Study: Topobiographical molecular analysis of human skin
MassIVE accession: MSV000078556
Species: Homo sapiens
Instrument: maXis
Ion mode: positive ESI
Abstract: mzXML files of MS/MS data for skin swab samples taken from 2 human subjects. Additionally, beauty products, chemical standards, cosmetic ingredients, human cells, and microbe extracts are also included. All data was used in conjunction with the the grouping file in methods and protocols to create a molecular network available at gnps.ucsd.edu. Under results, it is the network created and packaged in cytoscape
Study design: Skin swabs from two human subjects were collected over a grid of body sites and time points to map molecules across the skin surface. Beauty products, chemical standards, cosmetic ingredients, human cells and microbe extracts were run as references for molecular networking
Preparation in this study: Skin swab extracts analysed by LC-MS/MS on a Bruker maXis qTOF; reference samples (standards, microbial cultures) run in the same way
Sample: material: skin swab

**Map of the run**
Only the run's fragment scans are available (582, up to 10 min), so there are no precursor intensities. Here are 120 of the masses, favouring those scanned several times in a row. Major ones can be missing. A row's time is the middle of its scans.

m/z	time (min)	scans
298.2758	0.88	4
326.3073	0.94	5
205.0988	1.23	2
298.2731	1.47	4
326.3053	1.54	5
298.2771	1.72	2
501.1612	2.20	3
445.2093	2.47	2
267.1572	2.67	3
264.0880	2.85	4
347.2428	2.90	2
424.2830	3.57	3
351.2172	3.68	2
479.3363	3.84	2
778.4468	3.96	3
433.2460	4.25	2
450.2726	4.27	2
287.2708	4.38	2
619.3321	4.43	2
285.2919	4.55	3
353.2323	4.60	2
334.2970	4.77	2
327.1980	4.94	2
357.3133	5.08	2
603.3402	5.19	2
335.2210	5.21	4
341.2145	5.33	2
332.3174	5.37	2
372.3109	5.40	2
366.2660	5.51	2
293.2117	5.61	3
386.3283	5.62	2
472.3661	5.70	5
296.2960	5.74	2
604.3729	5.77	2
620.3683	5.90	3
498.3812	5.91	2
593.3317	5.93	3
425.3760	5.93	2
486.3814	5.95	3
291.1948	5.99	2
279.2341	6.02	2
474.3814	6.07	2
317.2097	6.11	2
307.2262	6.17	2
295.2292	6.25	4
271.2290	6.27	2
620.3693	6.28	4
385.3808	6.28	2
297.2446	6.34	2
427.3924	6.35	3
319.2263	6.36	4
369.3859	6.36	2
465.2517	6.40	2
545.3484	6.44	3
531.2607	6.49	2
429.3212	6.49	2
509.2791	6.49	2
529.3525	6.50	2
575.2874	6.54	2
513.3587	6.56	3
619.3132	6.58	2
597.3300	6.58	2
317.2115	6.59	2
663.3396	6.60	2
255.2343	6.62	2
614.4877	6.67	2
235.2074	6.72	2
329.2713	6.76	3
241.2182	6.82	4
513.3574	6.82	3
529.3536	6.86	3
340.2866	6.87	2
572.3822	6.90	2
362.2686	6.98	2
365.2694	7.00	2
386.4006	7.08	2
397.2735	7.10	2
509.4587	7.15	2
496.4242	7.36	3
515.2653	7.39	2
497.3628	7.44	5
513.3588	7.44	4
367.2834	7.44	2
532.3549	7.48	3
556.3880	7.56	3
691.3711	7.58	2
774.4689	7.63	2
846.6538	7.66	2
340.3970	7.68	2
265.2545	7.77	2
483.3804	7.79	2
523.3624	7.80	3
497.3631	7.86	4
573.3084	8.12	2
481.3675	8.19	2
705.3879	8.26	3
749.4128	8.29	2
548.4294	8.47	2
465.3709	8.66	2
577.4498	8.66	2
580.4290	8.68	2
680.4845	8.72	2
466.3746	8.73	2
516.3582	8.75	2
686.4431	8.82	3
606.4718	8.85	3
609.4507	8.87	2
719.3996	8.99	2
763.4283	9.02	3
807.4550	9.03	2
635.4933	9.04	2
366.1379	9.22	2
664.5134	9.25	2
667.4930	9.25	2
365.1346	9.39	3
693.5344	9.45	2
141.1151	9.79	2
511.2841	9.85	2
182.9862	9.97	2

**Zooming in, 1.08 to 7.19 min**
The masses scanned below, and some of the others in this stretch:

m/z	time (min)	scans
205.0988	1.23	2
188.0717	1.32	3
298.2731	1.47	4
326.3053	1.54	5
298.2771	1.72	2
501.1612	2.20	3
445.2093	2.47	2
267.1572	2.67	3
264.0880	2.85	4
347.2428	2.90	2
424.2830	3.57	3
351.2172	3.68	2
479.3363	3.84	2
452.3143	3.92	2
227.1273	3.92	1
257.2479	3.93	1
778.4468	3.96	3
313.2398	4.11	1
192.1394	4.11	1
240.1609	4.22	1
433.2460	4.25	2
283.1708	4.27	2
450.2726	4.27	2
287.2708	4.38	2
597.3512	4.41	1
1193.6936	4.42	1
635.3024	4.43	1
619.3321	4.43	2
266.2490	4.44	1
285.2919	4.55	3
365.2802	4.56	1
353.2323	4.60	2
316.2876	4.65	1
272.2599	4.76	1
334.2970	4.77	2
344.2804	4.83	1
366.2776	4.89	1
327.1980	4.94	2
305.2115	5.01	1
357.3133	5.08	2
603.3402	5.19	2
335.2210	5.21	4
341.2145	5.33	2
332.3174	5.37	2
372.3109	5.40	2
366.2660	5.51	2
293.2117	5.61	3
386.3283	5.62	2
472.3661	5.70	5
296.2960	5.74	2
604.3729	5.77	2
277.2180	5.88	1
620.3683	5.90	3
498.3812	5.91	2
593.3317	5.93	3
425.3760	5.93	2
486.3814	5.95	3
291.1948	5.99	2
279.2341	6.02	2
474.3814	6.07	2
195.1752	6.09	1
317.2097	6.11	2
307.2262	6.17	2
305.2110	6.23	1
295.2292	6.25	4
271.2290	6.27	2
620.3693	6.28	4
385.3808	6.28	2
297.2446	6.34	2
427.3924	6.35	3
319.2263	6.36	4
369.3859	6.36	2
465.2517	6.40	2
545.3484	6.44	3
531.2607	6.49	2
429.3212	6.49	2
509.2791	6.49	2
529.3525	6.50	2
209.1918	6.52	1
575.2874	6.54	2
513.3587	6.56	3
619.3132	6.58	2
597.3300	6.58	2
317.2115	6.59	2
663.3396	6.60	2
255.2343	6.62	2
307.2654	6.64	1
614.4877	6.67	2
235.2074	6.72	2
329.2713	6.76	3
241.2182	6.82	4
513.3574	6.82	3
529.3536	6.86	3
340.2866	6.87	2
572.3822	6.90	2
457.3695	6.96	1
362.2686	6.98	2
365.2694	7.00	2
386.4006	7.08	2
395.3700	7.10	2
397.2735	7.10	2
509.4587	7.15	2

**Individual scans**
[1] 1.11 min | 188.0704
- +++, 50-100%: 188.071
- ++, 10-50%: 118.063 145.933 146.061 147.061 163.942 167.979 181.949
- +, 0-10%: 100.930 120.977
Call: Ion formula probably C11H10NO2+.

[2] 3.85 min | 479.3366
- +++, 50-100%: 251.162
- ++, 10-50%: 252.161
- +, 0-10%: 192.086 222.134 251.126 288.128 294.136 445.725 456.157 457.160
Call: Ion formula probably C28H47O6+.
Assigned peaks: 251.162 C15H23O3+; 251.126 C14H19O4+

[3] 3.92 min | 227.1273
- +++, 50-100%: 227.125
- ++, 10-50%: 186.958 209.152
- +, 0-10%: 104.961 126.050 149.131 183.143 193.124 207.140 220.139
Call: Ion formula probably C12H19O4+. This spectrum alone may not be enough to confirm it.

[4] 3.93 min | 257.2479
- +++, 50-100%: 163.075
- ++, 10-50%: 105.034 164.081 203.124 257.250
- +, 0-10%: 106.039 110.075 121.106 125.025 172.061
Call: Ion formula probably C16H33O2+. A better scan would help confirm this. Much of the strong signal is not assigned to this ion.

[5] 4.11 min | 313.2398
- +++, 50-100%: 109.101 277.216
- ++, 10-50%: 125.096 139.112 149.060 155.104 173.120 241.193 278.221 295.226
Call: Ion formula probably C18H33O4+.
Assigned peaks: 295.226 C18H31O3+; 277.216 C18H29O2+; 241.193 C18H25+; 155.104 C9H15O2+; 149.060 C9H9O2+; 139.112 C9H15O+; 125.096 C8H13O+; 109.101 C8H13+

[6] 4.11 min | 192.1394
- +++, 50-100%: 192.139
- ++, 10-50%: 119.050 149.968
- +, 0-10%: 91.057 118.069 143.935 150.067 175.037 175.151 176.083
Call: Ion formula C12H18NO+; adduct and structure open.

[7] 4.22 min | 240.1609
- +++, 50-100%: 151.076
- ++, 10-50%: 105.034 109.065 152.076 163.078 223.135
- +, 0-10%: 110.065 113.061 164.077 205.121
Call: Ion formula probably C13H22NO3+.
Assigned peaks: 205.121 C13H17O2+; 151.076 C9H11O2+; 109.065 C7H9O+; 105.034 C7H5O+

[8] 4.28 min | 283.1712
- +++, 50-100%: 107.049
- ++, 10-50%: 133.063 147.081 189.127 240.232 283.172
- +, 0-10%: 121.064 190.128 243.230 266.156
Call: Ion formula probably C19H23O2+.
Assigned peaks: 189.127 C13H17O+; 147.081 C10H11O+; 133.063 C9H9O+; 121.064 C8H9O+; 107.049 C7H7O+

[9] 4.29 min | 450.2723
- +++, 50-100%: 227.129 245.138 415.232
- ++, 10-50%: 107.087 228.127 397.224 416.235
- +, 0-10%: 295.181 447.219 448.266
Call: Ion formula probably C21H40NO9+.
Assigned peaks: 415.232 C21H35O8+; 397.224 C21H33O7+; 245.138 C12H21O5+; 107.087 C8H11+

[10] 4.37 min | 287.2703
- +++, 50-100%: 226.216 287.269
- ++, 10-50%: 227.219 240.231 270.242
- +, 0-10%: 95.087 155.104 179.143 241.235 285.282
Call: Ion formula probably C16H35N2O2+.
Assigned peaks: 287.269 C16H35N2O2+ precursor; 270.242 C16H32NO2+; 240.231 C15H30NO+; 226.216 C14H28NO+
Ranked candidates for C16H34N2O2 [M+H]+: N-[2-(2-hydroxyethylamino)ethyl]dodecanamide, CCCCCCCCCCCC(=O)NCCNCCO (0.19); N-[2-(2-aminoethoxy)ethyl]dodecanamide, CCCCCCCCCCCC(=O)NCCOCCN (0.03); something else (0.78)

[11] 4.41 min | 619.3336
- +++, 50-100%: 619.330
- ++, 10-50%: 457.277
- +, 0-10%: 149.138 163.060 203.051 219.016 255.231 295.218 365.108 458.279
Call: Ion formula probably C28H52NaO13+. Another ion of the same compound would help confirm this.
Assigned peaks: 619.330 C28H52NaO13+ precursor; 365.108 C14H21O11+; 255.231 C16H31O2+; 203.051 C6H12NaO6+; 163.060 C6H11O5+

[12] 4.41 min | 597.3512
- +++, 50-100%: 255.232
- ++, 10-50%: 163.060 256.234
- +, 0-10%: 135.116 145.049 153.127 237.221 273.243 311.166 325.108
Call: Ion C28H53O13+, likely [M+H]+ of C28H52O13; structure open.
Assigned peaks: 311.166 C13H27O8+; 273.243 C16H33O3+; 255.232 C16H31O2+; 237.221 C16H29O+; 163.060 C6H11O5+; 145.049 C6H9O4+

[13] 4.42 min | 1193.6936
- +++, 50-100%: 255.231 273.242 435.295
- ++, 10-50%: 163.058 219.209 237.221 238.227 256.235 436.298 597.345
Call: Appears at about the same time as scan 12, and together they fit one molecule, C28H52O13, as [M+H]+ there and [2M+H]+ here. That would make the ion C56H105O26+.
Assigned peaks: 435.295 C22H43O8+; 273.242 C16H33O3+; 255.231 C16H31O2+; 237.221 C16H29O+; 219.209 C16H27+; 163.058 C6H11O5+

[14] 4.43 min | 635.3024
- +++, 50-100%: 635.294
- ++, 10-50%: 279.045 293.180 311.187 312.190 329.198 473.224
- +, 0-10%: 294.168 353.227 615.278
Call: Comes out with scan 12, and the two masses fit one molecule, C28H52O13, as [M+H]+ there and [M+K]+ here. That would make the ion C28H52KO13+.
Assigned peaks: 635.294 C28H52KO13+ precursor; 353.227 C20H33O5+; 311.187 C17H27O5+

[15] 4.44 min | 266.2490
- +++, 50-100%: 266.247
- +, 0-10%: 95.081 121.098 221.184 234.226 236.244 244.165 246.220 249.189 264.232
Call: Ion formula probably C17H32NO+.

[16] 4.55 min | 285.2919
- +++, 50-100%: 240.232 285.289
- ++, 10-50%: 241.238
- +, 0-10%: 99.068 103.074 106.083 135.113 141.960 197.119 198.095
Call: Ion formula probably C17H37N2O+. A better scan would help confirm this.
Assigned peaks: 285.289 C17H37N2O+ precursor; 240.232 C15H30NO+
Ranked candidates for C17H36N2O [M+H]+: N-[2-(dimethylamino)ethyl]tridecanamide, CCCCCCCCCCCCC(=O)NCCN(C)C (0.09); N-[3-(Dimethylamino)propyl]dodecanamide, CCCCCCCCCCCC(=O)NCCCN(C)C (0.08); N-[3-(ethylamino)propyl]dodecanamide, CCCCCCCCCCCC(=O)NCCCNCC (0.04); something else (0.79)

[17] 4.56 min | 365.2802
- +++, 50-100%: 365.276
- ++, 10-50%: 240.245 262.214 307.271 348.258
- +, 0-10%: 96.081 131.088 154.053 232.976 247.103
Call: Ion formula probably C19H38N2NaO3+. A better scan would help confirm this.

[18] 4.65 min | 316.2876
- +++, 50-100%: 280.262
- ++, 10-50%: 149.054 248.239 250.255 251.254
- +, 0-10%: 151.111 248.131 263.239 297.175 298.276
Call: Ion formula probably C18H38NO3+.
Assigned peaks: 280.262 C18H34NO+; 151.111 C10H15O+
Ranked candidates: FA 18:1+1O, CCCCCCCCC1OC1CCCCCCCC(=O)O as [M+NH4]+ (0.26); N,10-dihydroxyoctadecanamide, CCCCCCCCC(O)CCCCCCCCC(=O)NO as [M+H]+ (0.03); something else (0.71)

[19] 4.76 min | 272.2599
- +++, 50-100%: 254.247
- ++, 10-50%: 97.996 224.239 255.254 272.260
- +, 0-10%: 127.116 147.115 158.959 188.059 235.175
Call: Ion formula probably C16H34NO2+.
Assigned peaks: 272.260 C16H34NO2+ precursor; 254.247 C16H32NO+; 147.115 C11H15+

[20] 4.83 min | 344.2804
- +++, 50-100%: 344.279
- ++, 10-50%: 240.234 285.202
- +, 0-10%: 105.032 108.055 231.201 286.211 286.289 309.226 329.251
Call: Ion formula probably C19H38NO4+. A better scan would help confirm this.

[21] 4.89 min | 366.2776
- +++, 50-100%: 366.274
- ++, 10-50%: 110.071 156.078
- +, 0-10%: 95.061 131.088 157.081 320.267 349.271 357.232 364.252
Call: [M+H]+ of C20H35N3O3; a weak lead is C14:0 N-Acyl Histidine, CCCCCCCCCCCCCC(=O)NC(Cc1cnc[nH]1)C(=O)O or something close to it.
Assigned peaks: 366.274 C20H36N3O3+ precursor; 320.267 C19H34N3O+; 110.071 C5H8N3+; 95.061 C5H7N2+
Ranked candidates for C20H35N3O3 [M+H]+: C14:0 N-Acyl Histidine, CCCCCCCCCCCCCC(=O)NC(Cc1cnc[nH]1)C(=O)O (0.14); His-C14:0, CCCCCCCCCCCCCC(=O)NC(Cc1ncc[nH]1)C(=O)O (0.12); something else (0.74)

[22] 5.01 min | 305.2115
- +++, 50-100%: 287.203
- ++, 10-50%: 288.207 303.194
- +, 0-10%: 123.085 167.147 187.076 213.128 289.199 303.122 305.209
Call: Ion formula probably C19H29O3+.

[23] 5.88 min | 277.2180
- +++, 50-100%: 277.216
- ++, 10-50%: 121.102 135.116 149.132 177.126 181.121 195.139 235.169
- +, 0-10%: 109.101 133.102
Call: Ion formula C18H29O2+; adduct and structure open.
Assigned peaks: 277.216 C18H29O2+ precursor; 235.169 C15H23O2+; 195.139 C12H19O2+; 181.121 C11H17O2+; 177.126 C12H17O+; 149.132 C11H17+; 135.116 C10H15+; 133.102 C10H13+; 121.102 C9H13+; 109.101 C8H13+

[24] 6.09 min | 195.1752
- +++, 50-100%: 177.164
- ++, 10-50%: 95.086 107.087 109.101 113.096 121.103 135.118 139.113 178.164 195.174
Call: Ion formula C13H23O+; adduct and structure open.
Assigned peaks: 195.174 C13H23O+ precursor; 177.164 C13H21+; 139.113 C9H15O+; 113.096 C7H13O+; 109.101 C8H13+; 107.087 C8H11+; 95.086 C7H11+
Ranked candidates for C13H22O [M+H]+: Theaspirane, CC1=CCCC(C)(C)C12CCC(C)O2 (0.10); 4,8-dimethyltricyclo[5.2.2.01,6]undecan-9-ol, CC1CCC23CCC(C(C)C2O)C3C1 (0.03); something else (0.87)

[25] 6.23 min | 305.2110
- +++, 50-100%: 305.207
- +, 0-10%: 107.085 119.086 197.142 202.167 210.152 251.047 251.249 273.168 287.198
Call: Ion formula probably C19H29O3+.

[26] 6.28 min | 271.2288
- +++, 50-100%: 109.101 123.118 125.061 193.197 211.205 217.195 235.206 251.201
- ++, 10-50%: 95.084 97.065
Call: Ion formula probably C16H31O3+.
Assigned peaks: 235.206 C16H27O+; 217.195 C16H25+; 211.205 C14H27O+; 125.061 C7H9O2+; 123.118 C9H15+; 109.101 C8H13+; 97.065 C6H9O+; 95.084 C7H11+

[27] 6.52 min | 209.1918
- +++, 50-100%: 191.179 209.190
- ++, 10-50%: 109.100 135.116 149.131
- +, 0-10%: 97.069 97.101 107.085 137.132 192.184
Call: Ion formula C14H25O+; adduct and structure open.
Assigned peaks: 209.190 C14H25O+ precursor; 191.179 C14H23+; 149.131 C11H17+; 137.132 C10H17+; 135.116 C10H15+; 109.100 C8H13+; 107.085 C8H11+; 97.101 C7H13+

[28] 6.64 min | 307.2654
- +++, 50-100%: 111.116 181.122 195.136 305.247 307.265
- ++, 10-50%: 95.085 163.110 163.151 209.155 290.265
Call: Ion formula probably C20H35O2+.

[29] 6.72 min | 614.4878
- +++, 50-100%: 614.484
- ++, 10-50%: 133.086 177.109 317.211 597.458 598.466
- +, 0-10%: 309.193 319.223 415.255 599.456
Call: Ion formula probably C31H68NO10+. A better scan would help confirm this.
Assigned peaks: 614.484 C31H68NO10+ precursor; 597.458 C31H65O10+; 415.255 C18H39O10+; 319.223 C20H31O3+; 317.211 C20H29O3+; 177.109 C8H17O4+; 133.086 C6H13O3+

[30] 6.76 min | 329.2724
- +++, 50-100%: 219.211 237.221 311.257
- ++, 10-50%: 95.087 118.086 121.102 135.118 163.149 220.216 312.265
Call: Likely the lipid MG 16:1 (C19H36O4, [M+H]+).
Assigned peaks: 311.257 C19H35O3+; 237.221 C16H29O+; 219.211 C16H27+; 163.149 C12H19+; 121.102 C9H13+; 95.087 C7H11+

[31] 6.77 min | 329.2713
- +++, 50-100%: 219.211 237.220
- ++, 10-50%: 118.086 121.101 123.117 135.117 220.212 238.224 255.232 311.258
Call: Likely the lipid MG 16:1 (C19H36O4, [M+H]+).
Assigned peaks: 311.258 C19H35O3+; 255.232 C16H31O2+; 237.220 C16H29O+; 219.211 C16H27+; 135.117 C10H15+; 123.117 C9H15+; 121.101 C9H13+

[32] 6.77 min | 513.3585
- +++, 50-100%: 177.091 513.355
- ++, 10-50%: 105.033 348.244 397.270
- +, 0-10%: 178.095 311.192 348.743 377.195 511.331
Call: Ion formula probably C32H49O5+.
Assigned peaks: 513.355 C32H49O5+ precursor; 397.270 C26H37O3+; 177.091 C11H13O2+; 105.033 C7H5O+

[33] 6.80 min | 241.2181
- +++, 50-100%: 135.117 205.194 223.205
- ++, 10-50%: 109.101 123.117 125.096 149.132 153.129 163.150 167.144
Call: Ion C15H29O2+, likely [M+H]+ of C15H28O2; structure open.
Assigned peaks: 223.205 C15H27O+; 205.194 C15H25+; 167.144 C11H19O+; 125.096 C8H13O+; 123.117 C9H15+; 109.101 C8H13+

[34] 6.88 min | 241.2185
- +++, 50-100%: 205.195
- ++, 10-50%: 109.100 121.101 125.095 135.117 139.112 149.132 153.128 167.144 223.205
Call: Ion C15H29O2+, likely [M+H]+ of C15H28O2; structure open.
Assigned peaks: 223.205 C15H27O+; 205.195 C15H25+; 167.144 C11H19O+; 153.128 C10H17O+; 139.112 C9H15O+; 125.095 C8H13O+; 121.101 C9H13+; 109.100 C8H13+

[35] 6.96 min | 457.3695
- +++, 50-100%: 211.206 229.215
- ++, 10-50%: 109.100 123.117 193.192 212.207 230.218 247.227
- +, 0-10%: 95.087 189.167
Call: Ion formula probably C30H49O3+.
Assigned peaks: 247.227 C14H31O3+; 229.215 C14H29O2+; 211.206 C14H27O+; 123.117 C9H15+; 109.100 C8H13+; 95.087 C7H11+
Ranked candidates for C30H48O3 [M+H]+: Beta-Boswellic acid, CC1CCC2(C)CCC3(C)C(=CCC4C5(C)CCC(O)C(C)(C(=O)O)C5CCC43C)C2C1C (0.11); Bryonolic acid, CC1(C(=O)O)CCC2(C)CCC3(C)C4=C(CCC3(C)C2C1)C1(C)CCC(O)C(C)(C)C1CC4 (0.03); something else (0.86)

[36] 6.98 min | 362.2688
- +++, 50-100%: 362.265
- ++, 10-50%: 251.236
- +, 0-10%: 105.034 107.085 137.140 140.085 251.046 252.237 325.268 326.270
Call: Ion formula probably C22H36NO3+. A better scan would help confirm this.

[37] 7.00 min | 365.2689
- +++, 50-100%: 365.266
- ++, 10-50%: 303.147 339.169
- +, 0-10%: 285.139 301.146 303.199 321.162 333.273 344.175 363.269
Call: Ion formula probably C20H38NaO4+. Another ion of the same compound would help confirm this.

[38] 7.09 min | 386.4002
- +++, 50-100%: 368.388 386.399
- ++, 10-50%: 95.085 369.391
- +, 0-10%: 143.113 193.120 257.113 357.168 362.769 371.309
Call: Ion formula probably C24H52NO2+.
Assigned peaks: 386.399 C24H52NO2+ precursor; 368.388 C24H50NO+; 95.085 C7H11+

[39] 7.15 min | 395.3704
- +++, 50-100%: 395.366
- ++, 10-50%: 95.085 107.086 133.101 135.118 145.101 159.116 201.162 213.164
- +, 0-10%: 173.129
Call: Ion C29H47+, likely [M+H-2H2O]+ of C29H50O2; structure open. A better scan would help confirm this.
Assigned peaks: 395.366 C29H47+ precursor; 213.164 C16H21+; 201.162 C15H21+; 159.116 C12H15+; 145.101 C11H13+; 135.118 C10H15+; 133.101 C10H13+; 107.086 C8H11+; 95.085 C7H11+

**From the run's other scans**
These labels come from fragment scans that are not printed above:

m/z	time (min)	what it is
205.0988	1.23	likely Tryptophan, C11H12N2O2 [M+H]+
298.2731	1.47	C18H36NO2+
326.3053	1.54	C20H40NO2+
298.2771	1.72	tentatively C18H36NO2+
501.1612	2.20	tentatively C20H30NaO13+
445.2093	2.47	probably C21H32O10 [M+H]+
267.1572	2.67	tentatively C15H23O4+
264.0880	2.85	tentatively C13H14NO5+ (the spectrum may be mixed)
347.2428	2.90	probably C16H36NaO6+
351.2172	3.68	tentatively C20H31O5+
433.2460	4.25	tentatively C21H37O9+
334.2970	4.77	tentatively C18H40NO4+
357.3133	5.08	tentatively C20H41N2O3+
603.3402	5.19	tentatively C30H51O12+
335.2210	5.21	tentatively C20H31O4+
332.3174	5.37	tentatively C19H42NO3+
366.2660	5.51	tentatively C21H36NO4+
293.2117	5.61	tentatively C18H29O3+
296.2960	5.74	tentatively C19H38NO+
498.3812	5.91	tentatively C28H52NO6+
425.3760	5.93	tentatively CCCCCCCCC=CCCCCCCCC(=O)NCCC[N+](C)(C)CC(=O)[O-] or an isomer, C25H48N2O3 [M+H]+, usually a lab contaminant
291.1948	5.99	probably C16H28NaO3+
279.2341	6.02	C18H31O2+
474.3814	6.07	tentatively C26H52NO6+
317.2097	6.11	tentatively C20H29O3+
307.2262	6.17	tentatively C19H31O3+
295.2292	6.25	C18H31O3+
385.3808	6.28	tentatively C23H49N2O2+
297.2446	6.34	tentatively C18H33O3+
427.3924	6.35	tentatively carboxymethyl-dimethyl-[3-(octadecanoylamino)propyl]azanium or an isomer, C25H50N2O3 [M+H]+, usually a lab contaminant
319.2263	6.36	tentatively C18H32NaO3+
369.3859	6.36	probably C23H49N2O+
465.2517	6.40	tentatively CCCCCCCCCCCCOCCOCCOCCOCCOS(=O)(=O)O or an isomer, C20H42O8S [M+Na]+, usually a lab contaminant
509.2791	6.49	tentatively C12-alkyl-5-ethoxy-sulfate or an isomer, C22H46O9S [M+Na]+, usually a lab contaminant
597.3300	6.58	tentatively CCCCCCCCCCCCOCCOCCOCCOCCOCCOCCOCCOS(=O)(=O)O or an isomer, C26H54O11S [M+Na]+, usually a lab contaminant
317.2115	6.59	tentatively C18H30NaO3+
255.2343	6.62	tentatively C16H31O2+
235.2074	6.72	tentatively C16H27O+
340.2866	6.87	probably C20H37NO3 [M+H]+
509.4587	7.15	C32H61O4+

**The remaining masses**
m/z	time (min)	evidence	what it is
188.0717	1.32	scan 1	tentatively C11H10NO2+
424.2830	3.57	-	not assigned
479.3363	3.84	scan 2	tentatively C28H47O6+
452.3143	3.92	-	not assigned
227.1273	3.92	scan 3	tentatively C12H19O4+
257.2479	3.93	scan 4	tentatively C16H33O2+ (the spectrum may be mixed)
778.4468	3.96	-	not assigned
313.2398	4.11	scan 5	tentatively C18H33O4+
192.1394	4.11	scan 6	probably C12H18NO+
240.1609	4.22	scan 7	tentatively C13H22NO3+
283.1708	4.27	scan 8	tentatively C19H23O2+
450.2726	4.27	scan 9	tentatively C21H40NO9+
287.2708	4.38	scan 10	tentatively C16H35N2O2+
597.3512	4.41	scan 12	probably C28H52O13 [M+H]+
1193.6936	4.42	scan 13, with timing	probably [2M+H]+ of the molecule that gives 597.3512 (C28H52O13)
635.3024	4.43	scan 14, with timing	probably [M+K]+ of the molecule that gives 597.3512 (C28H52O13)
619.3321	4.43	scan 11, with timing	probably [M+Na]+ of the molecule that gives 597.3512 (C28H52O13)
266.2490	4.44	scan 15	tentatively C17H32NO+
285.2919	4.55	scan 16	tentatively C17H37N2O+
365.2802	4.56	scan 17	tentatively C19H38N2NaO3+
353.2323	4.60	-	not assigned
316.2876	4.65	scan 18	tentatively C18H38NO3+
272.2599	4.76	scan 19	tentatively C16H34NO2+
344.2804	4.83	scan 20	tentatively C19H38NO4+
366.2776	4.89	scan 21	tentatively C14:0 N-Acyl Histidine or an isomer, C20H35N3O3 [M+H]+
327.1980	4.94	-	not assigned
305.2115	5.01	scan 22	tentatively C19H29O3+
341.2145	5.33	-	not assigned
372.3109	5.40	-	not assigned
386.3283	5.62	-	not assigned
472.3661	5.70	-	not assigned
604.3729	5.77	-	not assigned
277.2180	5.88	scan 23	C18H29O2+
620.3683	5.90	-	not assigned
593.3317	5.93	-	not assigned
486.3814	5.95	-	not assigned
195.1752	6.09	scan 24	C13H23O+
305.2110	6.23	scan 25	tentatively C19H29O3+
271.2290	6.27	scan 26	tentatively C16H31O3+
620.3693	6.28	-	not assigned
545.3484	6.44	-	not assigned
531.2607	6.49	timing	probably [M+2Na-H]+ of the molecule that gives 509.2791 (tentatively C12-alkyl-5-ethoxy-sulfate or an isomer), usually a lab contaminant
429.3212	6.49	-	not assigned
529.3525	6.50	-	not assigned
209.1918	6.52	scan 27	C14H25O+
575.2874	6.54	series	likely an ethoxylated polymer, one of a series 44.026 Da apart in neutral mass
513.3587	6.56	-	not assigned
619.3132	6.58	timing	probably [M+2Na-H]+ of the molecule that gives 597.3300 (tentatively CCCCCCCCCCCCOCCOCCOCCOCCOCCOCCOCCOS(=O)(=O)O or an isomer), usually a lab contaminant
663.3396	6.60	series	likely an ethoxylated polymer, one of a series 44.026 Da apart in neutral mass
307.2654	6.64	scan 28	tentatively C20H35O2+
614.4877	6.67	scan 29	tentatively C31H68NO10+
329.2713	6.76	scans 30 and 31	likely MG 16:1, C19H36O4 [M+H]+
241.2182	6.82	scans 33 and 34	probably C15H28O2 [M+H]+
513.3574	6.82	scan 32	tentatively C32H49O5+
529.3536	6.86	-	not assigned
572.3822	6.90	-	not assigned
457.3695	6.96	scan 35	tentatively C30H49O3+
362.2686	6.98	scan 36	tentatively C22H36NO3+
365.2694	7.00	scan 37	tentatively C20H38NaO4+
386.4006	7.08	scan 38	tentatively C24H52NO2+
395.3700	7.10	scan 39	probably C29H50O2 [M+H-2H2O]+
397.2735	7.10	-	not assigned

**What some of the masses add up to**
- At 4.41 min, 4 masses probably come from one molecule, C28H52O13: 597.3512 [M+H]+, 619.3321 [M+Na]+, 635.3024 [M+K]+ and 1193.6936 [2M+H]+.
- At 6.49 min, 2 masses probably come from one molecule, tentatively C12-alkyl-5-ethoxy-sulfate or an isomer (C22H46O9S), usually a lab contaminant: 509.2791 [M+Na]+ and 531.2607 [M+2Na-H]+.
- At 6.58 min, 2 masses probably come from one molecule, tentatively CCCCCCCCCCCCOCCOCCOCCOCCOCCOCCOCCOS(=O)(=O)O or an isomer (C26H54O11S), usually a lab contaminant: 597.3300 [M+Na]+ and 619.3132 [M+2Na-H]+.